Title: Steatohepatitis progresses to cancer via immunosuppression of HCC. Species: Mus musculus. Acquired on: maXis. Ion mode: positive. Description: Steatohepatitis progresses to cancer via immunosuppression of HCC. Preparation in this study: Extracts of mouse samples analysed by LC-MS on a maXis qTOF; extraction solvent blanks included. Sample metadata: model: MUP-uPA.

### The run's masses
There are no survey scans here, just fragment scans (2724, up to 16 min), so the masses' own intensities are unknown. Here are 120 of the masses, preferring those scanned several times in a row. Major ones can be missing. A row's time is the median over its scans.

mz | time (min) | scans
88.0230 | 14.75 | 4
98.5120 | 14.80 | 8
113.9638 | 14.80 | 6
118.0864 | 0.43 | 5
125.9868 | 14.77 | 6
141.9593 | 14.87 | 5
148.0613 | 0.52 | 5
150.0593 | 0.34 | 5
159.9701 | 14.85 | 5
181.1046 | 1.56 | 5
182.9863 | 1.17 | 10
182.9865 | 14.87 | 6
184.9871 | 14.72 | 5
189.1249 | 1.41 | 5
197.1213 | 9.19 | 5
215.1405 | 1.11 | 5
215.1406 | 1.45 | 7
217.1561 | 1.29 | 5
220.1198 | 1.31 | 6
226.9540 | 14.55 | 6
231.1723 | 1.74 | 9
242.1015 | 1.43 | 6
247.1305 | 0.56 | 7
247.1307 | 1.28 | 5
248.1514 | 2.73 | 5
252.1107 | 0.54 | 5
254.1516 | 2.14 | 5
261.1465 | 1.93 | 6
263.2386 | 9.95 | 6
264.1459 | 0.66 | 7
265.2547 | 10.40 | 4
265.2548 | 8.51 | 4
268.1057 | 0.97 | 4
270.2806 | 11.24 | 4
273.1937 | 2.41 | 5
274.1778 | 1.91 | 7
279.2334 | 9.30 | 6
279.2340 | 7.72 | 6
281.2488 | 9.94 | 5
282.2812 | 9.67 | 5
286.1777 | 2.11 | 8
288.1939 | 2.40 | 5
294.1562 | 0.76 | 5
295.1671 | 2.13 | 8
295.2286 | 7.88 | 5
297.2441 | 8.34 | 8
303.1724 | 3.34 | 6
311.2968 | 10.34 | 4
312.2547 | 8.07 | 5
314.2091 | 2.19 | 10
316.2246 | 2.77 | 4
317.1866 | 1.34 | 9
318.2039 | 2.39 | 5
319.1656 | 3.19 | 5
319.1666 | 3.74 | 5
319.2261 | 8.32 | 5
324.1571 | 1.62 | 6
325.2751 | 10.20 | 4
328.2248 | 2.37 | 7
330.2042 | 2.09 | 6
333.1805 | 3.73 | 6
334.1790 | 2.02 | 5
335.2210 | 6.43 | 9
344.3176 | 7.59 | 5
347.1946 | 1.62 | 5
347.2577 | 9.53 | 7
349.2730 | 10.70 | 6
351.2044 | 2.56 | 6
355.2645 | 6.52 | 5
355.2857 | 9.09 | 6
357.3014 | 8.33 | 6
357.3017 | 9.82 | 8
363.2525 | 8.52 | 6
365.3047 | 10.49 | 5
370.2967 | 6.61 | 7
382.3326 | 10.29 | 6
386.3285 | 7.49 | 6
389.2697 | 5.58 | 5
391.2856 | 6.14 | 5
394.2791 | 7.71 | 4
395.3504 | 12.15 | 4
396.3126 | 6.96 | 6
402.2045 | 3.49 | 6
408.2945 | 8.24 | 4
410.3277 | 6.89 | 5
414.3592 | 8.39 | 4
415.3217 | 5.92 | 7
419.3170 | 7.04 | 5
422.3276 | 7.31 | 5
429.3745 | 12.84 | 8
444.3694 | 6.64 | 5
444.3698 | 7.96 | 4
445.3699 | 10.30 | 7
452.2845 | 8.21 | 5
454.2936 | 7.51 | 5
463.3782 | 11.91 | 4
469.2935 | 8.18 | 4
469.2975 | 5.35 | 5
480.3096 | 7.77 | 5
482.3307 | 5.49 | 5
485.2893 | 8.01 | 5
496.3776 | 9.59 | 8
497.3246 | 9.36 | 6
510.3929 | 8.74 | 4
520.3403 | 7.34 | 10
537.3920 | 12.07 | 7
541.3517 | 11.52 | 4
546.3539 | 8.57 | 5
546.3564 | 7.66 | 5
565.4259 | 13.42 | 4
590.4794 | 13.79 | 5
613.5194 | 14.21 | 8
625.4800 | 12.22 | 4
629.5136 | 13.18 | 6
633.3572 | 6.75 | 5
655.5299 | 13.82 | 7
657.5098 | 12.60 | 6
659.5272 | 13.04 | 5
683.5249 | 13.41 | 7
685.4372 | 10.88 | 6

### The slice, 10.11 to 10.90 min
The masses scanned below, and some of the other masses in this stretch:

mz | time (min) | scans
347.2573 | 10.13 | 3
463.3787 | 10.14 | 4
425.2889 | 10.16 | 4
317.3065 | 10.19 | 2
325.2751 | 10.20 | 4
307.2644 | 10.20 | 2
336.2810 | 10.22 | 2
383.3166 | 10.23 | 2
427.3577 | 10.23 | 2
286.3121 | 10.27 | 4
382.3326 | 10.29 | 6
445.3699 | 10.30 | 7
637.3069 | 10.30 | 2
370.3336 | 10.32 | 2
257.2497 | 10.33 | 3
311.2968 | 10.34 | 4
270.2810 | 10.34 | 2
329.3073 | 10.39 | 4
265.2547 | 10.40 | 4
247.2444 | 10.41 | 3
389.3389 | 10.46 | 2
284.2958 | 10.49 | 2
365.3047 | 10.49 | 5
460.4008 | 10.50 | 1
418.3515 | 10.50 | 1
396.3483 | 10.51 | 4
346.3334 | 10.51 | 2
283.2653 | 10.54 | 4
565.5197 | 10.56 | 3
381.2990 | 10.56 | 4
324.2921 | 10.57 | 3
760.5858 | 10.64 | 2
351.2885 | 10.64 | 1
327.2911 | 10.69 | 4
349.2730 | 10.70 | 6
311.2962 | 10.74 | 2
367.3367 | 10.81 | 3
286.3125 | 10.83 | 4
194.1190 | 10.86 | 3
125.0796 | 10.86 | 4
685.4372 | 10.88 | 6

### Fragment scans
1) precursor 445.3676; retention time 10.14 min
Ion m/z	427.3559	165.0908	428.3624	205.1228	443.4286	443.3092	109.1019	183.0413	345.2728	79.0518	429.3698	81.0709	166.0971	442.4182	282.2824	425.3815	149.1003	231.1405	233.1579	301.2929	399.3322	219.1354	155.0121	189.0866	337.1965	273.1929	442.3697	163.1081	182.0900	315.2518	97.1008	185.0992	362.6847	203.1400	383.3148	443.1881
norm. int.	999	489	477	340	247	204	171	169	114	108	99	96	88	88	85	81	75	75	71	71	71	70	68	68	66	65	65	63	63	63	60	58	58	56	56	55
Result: Composition C29H49O3+; not identified further. This scan alone may not settle the call. (p = 0.93)

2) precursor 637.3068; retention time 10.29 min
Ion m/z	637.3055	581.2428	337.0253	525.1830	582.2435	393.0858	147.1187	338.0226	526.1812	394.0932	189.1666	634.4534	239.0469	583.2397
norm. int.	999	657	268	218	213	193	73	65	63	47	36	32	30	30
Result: Tentative composition C33H51O8P2+. (p = 0.58).
Chance of each structure for C33H50O8P2 [M+H]+:
CC(C)(C)c1ccc(OP2(=O)OCC3(CO2)COP(=O)(Oc2ccc(C(C)(C)C)cc2C(C)(C)C)OC3)c(C(C)(C)C)c1 (47%)
not listed (53%)

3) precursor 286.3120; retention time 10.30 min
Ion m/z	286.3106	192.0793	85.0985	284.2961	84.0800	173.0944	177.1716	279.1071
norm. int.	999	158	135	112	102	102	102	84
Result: Tentative composition C18H40NO+. This scan alone may not settle the call.

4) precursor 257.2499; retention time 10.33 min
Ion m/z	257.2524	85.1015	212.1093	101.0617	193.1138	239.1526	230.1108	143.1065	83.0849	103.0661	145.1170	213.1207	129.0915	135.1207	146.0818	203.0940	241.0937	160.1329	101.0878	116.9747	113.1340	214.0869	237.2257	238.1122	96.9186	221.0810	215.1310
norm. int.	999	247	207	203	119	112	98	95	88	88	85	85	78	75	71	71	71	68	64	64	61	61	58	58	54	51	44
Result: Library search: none. Formula: undetermined. Low-mass fragments fit 113.1340 C8H17+, 101.0617 C5H9O2+, 85.1015 C6H13+, 83.0849 C6H11+.

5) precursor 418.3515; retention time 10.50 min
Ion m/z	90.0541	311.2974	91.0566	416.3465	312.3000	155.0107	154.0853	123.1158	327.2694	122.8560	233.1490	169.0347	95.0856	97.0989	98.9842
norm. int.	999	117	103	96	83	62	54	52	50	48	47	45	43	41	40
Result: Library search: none. Tentative formulas, best first: C23H48NO5+, score 0.15. Low-mass fragments fit 90.0541 C3H8NO2+.

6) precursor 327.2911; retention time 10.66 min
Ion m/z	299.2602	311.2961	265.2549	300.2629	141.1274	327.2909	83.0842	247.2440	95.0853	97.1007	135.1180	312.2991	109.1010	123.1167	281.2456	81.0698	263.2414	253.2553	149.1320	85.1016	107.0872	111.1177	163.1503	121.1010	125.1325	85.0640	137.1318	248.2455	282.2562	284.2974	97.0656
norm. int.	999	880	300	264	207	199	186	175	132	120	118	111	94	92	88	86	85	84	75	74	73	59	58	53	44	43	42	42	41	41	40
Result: Tentative composition C20H39O3+. (p = 0.78)

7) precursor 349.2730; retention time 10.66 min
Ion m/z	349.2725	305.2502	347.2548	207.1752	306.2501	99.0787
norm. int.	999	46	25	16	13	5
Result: Tentative composition C22H37O3+. This scan alone may not settle the call. (p = 0.83).
Chance of each structure for C22H36O3 [M+H]+:
CC1OCC2(C)C(CCC3(C)C2CCC2CC4(C)CCC23CC4O)O1 (10%)
not listed (90%)

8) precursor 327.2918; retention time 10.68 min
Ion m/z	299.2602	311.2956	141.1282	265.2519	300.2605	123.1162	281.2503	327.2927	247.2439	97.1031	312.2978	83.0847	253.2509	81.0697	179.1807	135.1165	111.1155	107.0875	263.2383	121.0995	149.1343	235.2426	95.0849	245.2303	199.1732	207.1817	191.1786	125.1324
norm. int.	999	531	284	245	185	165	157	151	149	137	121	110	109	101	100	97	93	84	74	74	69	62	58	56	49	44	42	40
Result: Tentative composition C20H39O3+. (p = 0.78)

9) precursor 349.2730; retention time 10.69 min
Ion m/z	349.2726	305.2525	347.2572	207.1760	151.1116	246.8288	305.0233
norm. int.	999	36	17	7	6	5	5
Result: Composition C20H38NaO3+; not identified further. This ion alone may not settle the call.

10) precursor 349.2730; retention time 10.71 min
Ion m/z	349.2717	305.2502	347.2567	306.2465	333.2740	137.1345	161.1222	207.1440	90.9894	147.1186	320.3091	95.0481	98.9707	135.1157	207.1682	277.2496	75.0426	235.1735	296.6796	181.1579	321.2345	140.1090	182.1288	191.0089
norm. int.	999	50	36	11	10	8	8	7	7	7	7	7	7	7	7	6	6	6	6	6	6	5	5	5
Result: Composition C20H38NaO3+; not identified further. This ion alone may not settle the call.

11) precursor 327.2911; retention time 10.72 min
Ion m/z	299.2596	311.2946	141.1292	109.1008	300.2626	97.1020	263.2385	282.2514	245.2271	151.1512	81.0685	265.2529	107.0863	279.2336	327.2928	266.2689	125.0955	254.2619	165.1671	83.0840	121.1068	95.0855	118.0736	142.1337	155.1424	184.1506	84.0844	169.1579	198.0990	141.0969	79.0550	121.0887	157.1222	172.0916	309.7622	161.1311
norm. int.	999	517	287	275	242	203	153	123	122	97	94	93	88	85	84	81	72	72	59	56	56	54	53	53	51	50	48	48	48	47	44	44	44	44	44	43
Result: Tentative composition C20H39O3+. (p = 0.78)

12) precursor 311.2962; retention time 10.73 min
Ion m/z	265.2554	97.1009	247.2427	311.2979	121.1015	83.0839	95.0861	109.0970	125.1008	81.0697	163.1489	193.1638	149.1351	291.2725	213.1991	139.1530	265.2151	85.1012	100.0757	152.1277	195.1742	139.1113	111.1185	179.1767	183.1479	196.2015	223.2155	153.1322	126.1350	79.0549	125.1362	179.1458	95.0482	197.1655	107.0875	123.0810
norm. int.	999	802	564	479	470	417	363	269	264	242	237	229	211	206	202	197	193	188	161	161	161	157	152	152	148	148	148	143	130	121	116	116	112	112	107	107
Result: Probably FA 18:1 ethyl ester, C20H38O2, as [M+H]+. (p = 0.81)

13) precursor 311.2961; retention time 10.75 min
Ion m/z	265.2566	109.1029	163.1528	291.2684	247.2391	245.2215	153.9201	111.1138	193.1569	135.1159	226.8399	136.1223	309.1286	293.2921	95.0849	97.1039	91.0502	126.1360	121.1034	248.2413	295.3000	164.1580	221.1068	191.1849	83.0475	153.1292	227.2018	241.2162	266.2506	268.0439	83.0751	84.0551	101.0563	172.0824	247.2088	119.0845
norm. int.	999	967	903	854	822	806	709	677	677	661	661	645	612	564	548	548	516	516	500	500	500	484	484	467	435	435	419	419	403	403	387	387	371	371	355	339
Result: Tentative composition C20H39O2+.

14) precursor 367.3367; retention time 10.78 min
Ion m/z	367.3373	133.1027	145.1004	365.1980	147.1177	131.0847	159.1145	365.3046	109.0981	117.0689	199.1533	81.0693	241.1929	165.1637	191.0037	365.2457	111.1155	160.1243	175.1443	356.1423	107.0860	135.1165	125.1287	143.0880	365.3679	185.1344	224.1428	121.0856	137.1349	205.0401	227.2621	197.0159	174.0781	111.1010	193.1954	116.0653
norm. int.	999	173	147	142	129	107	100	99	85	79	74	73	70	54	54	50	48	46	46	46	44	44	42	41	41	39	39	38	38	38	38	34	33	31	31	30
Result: Composition C27H43+; not identified further. This scan alone may not settle the call.

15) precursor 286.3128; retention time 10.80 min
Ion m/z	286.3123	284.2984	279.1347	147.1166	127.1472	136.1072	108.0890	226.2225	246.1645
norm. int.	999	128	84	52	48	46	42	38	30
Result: Tentative composition C18H40NO+. This scan alone may not settle the call.

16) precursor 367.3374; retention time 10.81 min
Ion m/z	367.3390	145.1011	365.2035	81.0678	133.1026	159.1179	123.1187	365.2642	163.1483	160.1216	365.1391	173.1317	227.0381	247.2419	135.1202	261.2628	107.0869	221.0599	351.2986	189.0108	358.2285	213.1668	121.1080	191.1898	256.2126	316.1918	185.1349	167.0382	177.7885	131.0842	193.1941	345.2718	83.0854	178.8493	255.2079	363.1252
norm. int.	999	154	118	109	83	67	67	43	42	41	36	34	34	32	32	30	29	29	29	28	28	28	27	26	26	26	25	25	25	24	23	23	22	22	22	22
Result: Tentative composition C27H43+. This scan alone may not settle the call.

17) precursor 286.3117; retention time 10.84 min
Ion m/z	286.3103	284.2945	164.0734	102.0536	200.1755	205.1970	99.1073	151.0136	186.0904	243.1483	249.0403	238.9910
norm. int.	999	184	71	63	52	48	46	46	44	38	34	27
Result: Tentative composition C18H40NO+.

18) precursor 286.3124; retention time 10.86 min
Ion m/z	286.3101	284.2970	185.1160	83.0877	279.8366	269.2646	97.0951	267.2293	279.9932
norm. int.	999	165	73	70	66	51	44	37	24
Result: Tentative composition C18H40NO+. This scan alone may not settle the call.

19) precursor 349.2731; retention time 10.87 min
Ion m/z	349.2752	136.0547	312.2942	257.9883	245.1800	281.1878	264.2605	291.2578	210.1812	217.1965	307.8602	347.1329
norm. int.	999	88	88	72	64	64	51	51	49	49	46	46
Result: Tentative composition C22H37O3+. This scan alone may not settle the call.

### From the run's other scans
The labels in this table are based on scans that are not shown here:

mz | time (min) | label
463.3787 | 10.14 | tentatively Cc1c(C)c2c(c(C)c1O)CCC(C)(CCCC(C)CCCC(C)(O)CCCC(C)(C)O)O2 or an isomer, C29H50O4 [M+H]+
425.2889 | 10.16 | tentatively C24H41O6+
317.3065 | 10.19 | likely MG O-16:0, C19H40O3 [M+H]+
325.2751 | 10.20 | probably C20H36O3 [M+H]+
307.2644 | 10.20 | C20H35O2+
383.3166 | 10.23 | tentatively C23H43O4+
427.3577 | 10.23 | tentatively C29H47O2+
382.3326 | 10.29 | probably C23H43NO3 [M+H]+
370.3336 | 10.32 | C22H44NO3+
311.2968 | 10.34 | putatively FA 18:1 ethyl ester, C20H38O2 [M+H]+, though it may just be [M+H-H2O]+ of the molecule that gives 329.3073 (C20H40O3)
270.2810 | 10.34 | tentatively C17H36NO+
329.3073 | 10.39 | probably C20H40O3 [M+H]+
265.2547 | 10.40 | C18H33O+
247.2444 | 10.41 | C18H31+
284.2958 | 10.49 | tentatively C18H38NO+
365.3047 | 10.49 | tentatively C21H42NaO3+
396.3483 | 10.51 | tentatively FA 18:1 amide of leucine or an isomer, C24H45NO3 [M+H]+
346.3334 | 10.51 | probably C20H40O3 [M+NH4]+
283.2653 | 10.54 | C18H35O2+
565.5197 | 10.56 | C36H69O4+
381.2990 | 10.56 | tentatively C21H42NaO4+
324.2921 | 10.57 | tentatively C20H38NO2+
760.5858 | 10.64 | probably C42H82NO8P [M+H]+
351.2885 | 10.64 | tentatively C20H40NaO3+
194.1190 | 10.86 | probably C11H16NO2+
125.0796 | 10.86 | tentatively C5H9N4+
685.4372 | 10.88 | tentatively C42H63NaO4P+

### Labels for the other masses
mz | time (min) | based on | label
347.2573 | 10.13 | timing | probably [M+Na]+ of the molecule that gives 325.2751 (C20H36O3)
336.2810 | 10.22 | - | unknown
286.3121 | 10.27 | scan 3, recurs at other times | tentatively C18H40NO+ (perhaps background, or a peak's tail)
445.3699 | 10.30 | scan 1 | probably C29H49O3+
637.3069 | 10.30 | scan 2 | tentatively C33H51O8P2+
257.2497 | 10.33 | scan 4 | unknown
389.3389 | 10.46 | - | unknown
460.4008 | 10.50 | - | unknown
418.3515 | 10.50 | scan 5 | unknown
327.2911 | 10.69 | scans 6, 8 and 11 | tentatively C20H39O3+
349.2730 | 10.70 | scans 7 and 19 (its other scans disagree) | tentatively C22H37O3+
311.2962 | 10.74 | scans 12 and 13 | likely FA 18:1 ethyl ester, C20H38O2 [M+H]+
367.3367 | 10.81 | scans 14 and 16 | probably C27H43+
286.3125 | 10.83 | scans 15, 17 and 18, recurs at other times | tentatively C18H40NO+ (perhaps background, or a peak's tail)

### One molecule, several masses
- At 10.20 min, 2 masses probably come from one molecule, C20H36O3: 325.2751 [M+H]+ and 347.2573 [M+Na]+.